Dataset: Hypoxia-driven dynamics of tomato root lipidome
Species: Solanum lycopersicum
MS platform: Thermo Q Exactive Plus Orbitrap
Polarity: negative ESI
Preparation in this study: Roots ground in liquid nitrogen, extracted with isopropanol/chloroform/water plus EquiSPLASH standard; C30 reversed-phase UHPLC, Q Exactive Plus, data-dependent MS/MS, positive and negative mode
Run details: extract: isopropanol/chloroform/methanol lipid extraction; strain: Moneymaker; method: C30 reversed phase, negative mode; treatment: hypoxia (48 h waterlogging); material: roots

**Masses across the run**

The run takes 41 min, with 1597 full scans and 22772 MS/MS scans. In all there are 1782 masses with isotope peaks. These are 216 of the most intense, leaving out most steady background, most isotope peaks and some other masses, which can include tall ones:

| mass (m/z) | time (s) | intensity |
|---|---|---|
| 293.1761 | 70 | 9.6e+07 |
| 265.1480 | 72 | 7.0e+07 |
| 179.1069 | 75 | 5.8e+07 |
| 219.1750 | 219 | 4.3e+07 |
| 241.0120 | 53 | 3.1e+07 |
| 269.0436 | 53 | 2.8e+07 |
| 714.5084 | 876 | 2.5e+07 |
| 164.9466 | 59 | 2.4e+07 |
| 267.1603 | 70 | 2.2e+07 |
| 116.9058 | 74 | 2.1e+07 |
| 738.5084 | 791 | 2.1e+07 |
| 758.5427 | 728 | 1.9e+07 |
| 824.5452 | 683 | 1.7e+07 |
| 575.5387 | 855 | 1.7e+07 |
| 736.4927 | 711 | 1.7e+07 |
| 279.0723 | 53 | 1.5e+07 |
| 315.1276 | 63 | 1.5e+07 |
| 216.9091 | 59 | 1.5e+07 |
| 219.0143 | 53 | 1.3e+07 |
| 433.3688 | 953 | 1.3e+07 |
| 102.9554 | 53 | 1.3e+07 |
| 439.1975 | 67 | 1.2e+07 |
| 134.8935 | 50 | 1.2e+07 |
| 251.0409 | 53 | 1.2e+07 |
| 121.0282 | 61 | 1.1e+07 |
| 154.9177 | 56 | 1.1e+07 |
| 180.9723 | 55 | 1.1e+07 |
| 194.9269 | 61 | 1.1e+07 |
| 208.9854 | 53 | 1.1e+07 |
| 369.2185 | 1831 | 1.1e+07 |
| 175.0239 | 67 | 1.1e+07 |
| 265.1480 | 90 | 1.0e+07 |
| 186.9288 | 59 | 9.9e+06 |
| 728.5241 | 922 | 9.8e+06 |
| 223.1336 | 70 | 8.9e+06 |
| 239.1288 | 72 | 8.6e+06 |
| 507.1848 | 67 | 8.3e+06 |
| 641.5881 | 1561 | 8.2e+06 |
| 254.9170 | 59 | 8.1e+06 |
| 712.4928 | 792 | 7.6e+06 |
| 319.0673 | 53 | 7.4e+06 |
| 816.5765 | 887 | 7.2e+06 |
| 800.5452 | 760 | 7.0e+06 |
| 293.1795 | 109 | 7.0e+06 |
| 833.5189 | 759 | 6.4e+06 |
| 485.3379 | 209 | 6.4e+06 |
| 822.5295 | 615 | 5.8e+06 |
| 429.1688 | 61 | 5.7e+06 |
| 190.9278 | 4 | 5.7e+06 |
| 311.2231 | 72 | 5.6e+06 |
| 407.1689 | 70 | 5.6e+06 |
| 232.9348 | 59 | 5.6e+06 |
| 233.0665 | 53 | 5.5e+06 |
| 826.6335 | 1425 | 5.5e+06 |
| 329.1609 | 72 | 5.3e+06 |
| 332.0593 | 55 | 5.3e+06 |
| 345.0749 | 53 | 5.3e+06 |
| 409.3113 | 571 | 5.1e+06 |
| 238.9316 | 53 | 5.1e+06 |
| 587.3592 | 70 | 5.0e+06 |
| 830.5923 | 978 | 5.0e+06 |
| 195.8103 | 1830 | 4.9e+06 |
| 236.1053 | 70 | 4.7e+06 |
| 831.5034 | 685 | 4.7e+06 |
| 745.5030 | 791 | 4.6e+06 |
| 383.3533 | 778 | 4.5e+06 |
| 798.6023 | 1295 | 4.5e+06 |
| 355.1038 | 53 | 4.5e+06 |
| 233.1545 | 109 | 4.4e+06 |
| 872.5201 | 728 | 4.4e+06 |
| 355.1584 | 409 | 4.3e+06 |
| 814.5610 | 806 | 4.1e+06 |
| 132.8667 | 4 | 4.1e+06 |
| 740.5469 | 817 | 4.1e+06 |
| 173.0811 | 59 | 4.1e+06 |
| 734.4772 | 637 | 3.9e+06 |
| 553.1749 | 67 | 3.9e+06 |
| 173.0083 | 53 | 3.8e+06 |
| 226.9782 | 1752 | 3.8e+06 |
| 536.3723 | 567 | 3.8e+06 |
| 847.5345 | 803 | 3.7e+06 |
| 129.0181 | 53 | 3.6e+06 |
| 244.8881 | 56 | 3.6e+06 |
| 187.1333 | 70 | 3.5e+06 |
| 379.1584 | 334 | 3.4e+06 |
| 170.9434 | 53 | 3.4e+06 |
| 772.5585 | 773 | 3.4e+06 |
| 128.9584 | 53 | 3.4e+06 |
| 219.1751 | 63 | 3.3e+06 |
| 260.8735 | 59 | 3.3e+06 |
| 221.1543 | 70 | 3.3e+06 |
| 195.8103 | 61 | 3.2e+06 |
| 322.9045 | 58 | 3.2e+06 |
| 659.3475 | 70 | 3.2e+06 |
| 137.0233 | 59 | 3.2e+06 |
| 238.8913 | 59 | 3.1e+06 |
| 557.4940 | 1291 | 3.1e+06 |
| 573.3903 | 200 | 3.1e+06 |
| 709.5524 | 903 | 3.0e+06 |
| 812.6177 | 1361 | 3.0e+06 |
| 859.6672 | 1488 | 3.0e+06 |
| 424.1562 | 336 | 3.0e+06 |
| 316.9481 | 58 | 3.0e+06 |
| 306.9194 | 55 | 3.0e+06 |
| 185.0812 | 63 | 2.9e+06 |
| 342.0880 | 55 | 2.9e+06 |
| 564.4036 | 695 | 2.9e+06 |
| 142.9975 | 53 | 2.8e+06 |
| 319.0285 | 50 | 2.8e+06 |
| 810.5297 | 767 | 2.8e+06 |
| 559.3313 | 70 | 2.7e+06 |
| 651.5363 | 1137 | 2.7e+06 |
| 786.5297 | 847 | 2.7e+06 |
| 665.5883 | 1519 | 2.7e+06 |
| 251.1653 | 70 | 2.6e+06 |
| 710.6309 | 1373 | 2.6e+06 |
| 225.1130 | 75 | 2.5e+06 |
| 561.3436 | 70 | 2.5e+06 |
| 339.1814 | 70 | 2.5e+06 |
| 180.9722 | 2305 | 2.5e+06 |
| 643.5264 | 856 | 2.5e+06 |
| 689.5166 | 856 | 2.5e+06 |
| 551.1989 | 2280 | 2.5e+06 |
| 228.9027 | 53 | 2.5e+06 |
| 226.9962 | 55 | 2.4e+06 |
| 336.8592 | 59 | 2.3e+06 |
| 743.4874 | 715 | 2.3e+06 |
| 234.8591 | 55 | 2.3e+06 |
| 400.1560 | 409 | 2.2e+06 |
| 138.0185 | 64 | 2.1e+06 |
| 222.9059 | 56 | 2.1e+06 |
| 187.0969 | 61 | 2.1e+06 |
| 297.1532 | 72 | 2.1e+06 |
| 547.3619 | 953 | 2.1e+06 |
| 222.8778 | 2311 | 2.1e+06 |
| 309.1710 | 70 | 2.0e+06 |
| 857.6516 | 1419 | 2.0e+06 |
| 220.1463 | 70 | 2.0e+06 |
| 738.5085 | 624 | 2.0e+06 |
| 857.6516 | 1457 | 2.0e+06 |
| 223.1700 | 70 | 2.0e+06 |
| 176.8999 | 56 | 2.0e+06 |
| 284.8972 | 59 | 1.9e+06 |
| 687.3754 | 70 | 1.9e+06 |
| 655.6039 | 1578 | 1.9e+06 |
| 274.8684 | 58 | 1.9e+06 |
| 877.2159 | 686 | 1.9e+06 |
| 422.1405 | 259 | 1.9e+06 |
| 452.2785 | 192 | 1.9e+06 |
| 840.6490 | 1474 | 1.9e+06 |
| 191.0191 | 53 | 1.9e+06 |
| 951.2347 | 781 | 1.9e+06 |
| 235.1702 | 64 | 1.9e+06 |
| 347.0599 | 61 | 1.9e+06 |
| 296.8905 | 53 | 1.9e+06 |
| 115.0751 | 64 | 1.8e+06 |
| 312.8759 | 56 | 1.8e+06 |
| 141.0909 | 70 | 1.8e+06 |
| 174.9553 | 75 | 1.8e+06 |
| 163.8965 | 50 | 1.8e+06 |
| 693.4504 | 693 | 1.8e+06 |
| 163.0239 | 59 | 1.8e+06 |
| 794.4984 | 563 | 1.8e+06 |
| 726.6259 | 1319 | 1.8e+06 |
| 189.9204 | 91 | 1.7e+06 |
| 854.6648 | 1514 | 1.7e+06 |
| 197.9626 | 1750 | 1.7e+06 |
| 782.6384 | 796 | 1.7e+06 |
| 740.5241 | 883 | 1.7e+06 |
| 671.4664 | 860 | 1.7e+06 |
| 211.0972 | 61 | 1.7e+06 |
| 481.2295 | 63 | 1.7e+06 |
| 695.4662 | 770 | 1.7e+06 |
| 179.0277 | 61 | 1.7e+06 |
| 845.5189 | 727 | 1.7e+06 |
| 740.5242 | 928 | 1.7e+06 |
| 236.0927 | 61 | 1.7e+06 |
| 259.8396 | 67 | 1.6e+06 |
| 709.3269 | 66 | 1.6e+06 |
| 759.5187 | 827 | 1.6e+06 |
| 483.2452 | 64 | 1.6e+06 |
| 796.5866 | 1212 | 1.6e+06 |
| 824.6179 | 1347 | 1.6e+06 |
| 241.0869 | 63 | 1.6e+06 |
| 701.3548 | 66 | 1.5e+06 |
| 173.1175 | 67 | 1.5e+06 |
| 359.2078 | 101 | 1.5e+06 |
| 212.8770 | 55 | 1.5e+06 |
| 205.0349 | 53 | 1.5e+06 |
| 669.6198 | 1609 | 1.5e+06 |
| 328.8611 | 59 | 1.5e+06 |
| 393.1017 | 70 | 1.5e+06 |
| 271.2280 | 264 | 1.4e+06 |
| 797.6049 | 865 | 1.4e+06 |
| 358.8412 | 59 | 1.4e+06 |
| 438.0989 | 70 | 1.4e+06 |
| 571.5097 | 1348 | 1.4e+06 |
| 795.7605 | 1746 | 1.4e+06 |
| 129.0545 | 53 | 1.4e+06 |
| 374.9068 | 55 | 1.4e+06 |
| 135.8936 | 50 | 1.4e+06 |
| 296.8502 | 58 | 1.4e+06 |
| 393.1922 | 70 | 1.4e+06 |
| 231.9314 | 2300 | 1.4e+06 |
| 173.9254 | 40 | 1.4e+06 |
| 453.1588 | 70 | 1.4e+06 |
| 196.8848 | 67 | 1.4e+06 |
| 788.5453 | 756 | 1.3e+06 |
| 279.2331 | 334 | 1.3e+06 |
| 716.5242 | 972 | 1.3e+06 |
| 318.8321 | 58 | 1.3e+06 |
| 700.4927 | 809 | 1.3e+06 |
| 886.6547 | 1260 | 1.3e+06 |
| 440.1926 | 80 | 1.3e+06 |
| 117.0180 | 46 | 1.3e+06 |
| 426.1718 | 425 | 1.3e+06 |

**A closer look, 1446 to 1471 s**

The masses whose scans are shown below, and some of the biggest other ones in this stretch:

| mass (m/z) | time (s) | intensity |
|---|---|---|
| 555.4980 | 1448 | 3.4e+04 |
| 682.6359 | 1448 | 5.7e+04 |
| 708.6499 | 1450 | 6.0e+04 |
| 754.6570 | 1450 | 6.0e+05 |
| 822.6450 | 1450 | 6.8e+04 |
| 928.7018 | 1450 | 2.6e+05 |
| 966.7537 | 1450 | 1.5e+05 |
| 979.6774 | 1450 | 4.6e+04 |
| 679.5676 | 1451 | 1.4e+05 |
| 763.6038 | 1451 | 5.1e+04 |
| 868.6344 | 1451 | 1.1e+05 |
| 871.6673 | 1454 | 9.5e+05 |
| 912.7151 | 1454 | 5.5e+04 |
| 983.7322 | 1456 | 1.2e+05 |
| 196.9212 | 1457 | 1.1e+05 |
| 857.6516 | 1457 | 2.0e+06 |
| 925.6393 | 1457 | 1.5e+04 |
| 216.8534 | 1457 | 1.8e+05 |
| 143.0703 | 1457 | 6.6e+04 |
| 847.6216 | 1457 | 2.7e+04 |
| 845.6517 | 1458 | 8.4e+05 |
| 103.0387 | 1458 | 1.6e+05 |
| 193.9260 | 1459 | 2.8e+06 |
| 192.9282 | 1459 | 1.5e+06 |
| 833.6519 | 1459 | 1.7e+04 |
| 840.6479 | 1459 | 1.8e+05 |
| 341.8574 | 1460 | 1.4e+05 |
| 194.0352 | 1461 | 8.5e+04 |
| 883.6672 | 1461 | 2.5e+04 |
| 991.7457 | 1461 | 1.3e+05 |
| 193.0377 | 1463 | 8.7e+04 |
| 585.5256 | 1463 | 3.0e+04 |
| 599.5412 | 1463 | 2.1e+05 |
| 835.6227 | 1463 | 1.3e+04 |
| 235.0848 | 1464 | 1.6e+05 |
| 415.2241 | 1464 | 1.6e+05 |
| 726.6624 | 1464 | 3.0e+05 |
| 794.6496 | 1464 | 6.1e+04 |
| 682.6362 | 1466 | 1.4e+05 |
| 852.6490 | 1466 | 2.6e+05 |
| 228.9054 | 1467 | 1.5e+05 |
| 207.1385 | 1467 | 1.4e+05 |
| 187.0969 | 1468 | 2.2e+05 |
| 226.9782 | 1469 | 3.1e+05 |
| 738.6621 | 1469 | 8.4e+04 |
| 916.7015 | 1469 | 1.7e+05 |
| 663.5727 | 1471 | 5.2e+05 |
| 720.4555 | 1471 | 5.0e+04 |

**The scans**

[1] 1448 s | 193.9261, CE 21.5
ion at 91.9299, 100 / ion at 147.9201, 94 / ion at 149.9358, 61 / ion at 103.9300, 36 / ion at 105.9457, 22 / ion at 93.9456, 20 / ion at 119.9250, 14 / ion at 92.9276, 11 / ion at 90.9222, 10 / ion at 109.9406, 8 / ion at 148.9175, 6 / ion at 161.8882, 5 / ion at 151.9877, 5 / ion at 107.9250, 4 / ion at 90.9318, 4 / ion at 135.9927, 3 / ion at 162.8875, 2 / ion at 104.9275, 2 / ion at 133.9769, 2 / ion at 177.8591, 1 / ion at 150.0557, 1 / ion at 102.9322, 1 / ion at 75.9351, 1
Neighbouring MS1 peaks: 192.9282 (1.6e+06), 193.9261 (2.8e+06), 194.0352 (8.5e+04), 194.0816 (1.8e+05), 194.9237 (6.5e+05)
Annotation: Likely inorganic or metal-containing ion. Estimated probability 0.80.

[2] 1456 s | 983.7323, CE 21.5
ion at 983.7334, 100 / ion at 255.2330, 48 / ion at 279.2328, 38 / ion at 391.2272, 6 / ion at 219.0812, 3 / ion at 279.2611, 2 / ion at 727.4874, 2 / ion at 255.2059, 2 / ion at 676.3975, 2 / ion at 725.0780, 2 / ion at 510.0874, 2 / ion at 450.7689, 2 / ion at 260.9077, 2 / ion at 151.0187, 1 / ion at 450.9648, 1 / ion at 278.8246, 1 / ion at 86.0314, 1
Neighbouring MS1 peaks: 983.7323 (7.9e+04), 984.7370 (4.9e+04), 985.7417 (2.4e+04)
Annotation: Ion C56H104O11P-, likely [M-H]- of C56H105O11P; structure open. Estimated probability 0.98.
Assigned peaks: 983.7334 C56H104O11P- (precursor); 391.2272 C26H31O3-; 279.2328 C18H31O2-; 255.2330 C16H31O2-; 219.0812 C16H11O-
Structure candidates for C56H105O11P [M-H]-, most likely first: 0.11 CCCCCC=CCC=CCCCCCCCC(=O)OC(COC(=O)CCCCCCCCCCCCCCC)COP(=O)(O)OCC(CO)OC(=O)CCCCCCCCCCCCCCC; 0.09 CCCCCC=CCC=CCCCCCCCC(=O)OCC(COP(=O)(O)OCC(CO)OC(=O)CCCCCCCCCCCCCCC)OC(=O)CCCCCCCCCCCCCCC; 0.07 CCCCCC=CCC=CCCCCCCCC(=O)OC(COC(=O)CCCCCCCCCCCCCCC)COP(=O)(O)OCC(O)COC(=O)CCCCCCCCCCCCCCC (in silico); 0.03 CCCCCC=CCC=CCCCCCCCC(=O)OC(COC(=O)CCCCCCCCCCCCC)COP(=O)(O)OCC(CO)OC(=O)CCCCCCCCCCCCCCCCC; 0.70 something else

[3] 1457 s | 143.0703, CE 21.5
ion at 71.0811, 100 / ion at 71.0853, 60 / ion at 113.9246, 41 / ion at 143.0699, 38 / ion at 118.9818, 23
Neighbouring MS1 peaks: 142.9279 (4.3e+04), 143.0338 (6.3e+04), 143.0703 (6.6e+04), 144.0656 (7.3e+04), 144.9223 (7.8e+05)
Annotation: Likely inorganic or metal-containing ion. A better scan would help confirm this. Estimated probability 0.78. The spectrum may be mixed.

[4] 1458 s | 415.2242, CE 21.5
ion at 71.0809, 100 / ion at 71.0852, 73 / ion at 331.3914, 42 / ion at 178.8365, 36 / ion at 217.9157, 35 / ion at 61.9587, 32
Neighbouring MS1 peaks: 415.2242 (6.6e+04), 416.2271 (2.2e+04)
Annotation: Ion formula probably C21H36O6P-. Possibly formed in the source. Some main peaks are unassigned, so the spectrum may be mixed.

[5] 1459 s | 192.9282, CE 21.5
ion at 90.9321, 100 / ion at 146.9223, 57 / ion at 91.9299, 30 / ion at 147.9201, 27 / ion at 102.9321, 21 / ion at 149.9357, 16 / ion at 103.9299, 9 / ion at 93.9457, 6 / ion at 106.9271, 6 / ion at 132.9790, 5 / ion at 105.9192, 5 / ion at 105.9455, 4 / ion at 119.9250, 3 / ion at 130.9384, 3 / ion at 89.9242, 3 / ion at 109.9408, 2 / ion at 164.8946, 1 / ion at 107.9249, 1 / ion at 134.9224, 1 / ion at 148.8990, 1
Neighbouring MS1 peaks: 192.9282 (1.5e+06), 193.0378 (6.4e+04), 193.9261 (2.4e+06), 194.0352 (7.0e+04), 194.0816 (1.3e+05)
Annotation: Likely inorganic or metal-containing ion. Estimated probability 0.80.

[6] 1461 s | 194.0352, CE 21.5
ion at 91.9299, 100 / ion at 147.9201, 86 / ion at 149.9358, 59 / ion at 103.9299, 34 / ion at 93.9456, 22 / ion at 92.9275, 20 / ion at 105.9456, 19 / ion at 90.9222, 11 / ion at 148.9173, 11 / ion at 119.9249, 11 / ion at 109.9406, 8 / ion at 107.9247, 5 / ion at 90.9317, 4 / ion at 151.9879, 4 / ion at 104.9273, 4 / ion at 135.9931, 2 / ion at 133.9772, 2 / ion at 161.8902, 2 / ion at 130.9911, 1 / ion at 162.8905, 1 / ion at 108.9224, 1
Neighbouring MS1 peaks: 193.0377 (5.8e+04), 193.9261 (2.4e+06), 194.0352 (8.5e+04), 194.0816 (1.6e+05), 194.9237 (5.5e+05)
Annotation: Likely inorganic or metal-containing ion. Estimated probability 0.80. The spectrum may be mixed.

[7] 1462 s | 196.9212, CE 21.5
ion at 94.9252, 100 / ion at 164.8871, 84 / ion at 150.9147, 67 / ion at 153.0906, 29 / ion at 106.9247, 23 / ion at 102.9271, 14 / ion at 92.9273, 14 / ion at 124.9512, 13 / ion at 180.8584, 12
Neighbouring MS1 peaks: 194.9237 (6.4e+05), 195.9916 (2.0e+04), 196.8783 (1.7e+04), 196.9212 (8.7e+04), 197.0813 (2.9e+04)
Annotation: Likely inorganic or metal-containing ion. Estimated probability 0.80. The spectrum may be mixed.

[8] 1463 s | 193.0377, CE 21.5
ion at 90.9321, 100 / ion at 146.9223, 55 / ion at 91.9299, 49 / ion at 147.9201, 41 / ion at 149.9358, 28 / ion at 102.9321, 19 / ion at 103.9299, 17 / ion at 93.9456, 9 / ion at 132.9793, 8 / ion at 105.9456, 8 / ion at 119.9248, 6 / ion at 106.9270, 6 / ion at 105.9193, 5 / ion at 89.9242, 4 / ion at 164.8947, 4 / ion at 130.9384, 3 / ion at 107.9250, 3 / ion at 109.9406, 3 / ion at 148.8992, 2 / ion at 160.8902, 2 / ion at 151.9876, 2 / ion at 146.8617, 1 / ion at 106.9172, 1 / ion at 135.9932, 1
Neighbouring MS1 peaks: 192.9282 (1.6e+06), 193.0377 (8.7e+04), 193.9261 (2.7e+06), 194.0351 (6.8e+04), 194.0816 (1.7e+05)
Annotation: Likely inorganic or metal-containing ion. Estimated probability 0.80. The spectrum may be mixed.

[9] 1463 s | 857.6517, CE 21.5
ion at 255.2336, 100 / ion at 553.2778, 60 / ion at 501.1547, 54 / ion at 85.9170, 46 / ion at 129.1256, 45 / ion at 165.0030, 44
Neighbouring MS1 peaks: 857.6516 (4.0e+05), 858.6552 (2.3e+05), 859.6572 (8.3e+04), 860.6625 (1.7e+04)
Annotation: Ion formula probably C52H89O9-. Some main peaks are unassigned, so the spectrum may be mixed.

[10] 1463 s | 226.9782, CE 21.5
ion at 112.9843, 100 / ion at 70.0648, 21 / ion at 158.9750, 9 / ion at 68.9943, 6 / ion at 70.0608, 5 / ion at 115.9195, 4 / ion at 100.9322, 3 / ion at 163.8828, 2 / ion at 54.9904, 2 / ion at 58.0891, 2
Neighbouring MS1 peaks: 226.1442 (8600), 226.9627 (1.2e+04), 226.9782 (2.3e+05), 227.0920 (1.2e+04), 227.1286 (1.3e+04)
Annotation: Likely inorganic or metal-containing ion. Estimated probability 0.80.

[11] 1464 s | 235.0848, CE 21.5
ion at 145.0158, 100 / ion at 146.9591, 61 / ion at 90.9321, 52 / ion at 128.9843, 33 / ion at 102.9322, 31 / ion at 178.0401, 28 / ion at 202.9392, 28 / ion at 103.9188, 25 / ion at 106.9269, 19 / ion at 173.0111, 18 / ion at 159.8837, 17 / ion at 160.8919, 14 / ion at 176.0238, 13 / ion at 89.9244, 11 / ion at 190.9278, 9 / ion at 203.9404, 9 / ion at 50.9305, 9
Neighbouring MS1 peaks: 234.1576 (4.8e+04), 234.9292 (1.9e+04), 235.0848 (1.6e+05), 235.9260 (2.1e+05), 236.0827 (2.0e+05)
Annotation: Likely inorganic or metal-containing ion. A better scan would help confirm this. Estimated probability 0.78.

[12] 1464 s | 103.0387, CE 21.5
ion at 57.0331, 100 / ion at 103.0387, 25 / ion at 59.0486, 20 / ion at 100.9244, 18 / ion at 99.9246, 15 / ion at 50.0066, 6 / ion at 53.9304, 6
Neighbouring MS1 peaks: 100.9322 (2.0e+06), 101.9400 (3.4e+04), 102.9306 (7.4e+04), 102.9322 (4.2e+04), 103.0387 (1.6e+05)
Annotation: Precursor loses CO2 to 59.0486, CH2O2 to 57.0331.

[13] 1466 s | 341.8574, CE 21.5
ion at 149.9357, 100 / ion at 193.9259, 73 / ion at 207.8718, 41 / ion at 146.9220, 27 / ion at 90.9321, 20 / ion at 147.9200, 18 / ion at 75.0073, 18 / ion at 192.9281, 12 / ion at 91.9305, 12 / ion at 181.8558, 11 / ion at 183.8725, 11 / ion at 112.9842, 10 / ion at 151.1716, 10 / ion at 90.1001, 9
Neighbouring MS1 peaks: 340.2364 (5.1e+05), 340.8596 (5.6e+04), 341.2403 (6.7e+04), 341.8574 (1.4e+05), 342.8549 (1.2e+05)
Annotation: Likely inorganic or metal-containing ion. Estimated probability 0.80.

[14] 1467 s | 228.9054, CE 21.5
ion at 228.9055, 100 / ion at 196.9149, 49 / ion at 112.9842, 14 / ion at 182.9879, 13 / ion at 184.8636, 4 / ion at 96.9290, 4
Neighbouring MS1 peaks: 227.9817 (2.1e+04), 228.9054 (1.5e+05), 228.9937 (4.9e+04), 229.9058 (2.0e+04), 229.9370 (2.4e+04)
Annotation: Likely inorganic or metal-containing ion. Estimated probability 0.80.

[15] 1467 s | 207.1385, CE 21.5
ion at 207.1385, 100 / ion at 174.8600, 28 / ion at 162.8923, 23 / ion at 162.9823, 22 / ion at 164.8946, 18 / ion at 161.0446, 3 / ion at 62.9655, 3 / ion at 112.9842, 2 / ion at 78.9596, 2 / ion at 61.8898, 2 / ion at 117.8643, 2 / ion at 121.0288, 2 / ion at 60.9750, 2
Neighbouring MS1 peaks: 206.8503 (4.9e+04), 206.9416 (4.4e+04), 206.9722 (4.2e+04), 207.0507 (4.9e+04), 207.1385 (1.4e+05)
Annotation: Likely inorganic or metal-containing ion. Estimated probability 0.80. The spectrum may be mixed.

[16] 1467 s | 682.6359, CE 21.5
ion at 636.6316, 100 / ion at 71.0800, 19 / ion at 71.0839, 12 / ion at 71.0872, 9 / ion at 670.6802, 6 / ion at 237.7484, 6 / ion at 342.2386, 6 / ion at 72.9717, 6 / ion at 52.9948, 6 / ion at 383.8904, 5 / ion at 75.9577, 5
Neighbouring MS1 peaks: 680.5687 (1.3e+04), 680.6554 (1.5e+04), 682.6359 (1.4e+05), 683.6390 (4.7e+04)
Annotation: Ion formula C42H84NO5-; adduct and structure open. Estimated probability 0.98. Class: Sphingolipids.
Assigned peaks: 636.6316 C41H82NO3- (loss of CH2O2); 71.0872 C5H11-

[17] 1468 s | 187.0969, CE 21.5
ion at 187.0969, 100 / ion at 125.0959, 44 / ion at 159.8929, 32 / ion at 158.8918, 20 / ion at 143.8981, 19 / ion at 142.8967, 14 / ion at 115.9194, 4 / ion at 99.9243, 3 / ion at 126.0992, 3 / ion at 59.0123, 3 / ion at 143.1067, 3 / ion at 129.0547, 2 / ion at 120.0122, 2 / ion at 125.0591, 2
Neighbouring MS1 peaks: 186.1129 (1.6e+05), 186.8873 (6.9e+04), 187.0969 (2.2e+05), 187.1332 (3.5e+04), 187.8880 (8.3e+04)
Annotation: Likely inorganic or metal-containing ion. A better scan would help confirm this. Estimated probability 0.78.

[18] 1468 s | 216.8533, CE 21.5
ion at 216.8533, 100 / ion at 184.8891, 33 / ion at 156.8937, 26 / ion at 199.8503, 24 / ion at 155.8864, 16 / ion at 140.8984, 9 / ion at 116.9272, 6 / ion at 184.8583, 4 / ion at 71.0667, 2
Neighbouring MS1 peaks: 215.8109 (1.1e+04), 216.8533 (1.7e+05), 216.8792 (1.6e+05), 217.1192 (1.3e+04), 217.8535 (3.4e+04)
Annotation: Likely inorganic or metal-containing ion. Estimated probability 0.80. The spectrum may be mixed.

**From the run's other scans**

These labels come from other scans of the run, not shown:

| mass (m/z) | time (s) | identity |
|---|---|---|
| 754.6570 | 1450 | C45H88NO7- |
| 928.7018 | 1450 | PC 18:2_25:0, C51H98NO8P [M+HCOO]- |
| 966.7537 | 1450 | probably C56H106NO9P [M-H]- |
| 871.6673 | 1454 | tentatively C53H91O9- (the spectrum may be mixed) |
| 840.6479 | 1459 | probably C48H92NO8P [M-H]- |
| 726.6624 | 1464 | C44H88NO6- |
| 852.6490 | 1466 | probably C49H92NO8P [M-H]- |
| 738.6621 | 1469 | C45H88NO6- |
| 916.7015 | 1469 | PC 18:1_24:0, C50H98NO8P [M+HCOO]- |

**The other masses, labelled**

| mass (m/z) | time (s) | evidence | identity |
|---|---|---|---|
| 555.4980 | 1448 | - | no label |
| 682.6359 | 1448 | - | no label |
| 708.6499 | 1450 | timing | probably [M-H]- of the molecule that gives 754.6570 (C44H87NO5) |
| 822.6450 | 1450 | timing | probably [M+HCOO+HCOONa]- of the molecule that gives 754.6570 (C44H87NO5) |
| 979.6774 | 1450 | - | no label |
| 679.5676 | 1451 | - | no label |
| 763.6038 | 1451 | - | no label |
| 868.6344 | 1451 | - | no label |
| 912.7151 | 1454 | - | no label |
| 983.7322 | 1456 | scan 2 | probably C56H105O11P [M-H]- |
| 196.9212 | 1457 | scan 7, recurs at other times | probably an inorganic or metal-containing ion (perhaps background, or a peak's tail) |
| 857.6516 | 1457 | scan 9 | tentatively C52H89O9- (the spectrum may be mixed), which with 847.6216 and 925.6393 fits [M+HCOO]- of C51H88O7 |
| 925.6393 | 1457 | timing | probably [M+HCOO+HCOONa]- of the molecule that gives 857.6516 (tentatively C51H88O7) |
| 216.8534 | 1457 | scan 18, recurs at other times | probably an inorganic or metal-containing ion (perhaps background, or a peak's tail) |
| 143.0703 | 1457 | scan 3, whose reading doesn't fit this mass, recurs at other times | no label (perhaps background, or a peak's tail) |
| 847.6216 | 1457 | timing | probably [M+Cl]- of the molecule that gives 857.6516 (tentatively C51H88O7) |
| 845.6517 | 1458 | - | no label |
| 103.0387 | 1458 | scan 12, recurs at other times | no label (perhaps background, or a peak's tail) |
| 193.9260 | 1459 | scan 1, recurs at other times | probably an inorganic or metal-containing ion (perhaps background, or a peak's tail) |
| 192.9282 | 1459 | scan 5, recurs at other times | probably an inorganic or metal-containing ion (perhaps background, or a peak's tail) |
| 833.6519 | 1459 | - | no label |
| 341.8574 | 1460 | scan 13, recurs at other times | probably an inorganic or metal-containing ion (perhaps background, or a peak's tail) |
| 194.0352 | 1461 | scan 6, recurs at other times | probably an inorganic or metal-containing ion (perhaps background, or a peak's tail) |
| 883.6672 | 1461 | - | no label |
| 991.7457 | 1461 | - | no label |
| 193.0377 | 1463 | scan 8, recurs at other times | probably an inorganic or metal-containing ion (perhaps background, or a peak's tail) |
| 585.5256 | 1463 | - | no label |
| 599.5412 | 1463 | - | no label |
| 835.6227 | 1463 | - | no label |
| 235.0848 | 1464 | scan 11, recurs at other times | probably an inorganic or metal-containing ion (perhaps background, or a peak's tail) |
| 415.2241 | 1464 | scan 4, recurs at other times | tentatively C21H36O6P- (the spectrum may be mixed) (perhaps background, or a peak's tail) |
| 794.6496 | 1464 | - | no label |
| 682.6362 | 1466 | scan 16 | C42H84NO5- |
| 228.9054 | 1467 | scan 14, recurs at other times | probably an inorganic or metal-containing ion (perhaps background, or a peak's tail) |
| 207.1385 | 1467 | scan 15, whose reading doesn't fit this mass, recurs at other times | no label (perhaps background, or a peak's tail) |
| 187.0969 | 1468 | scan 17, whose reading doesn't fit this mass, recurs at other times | no label (perhaps background, or a peak's tail) |
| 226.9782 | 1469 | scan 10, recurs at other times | probably an inorganic or metal-containing ion (perhaps background, or a peak's tail) |
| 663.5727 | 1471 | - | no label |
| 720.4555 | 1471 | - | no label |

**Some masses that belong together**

- At 1450 s, 3 masses probably come from one molecule, C44H87NO5: 754.6570 [M+HCOO]-, 708.6499 [M-H]- and 822.6450 [M+HCOO+HCOONa]-.
- At 1457 s, 3 masses probably come from one molecule, C51H88O7: 857.6516 [M+HCOO]-, 847.6216 [M+Cl]- and 925.6393 [M+HCOO+HCOONa]-.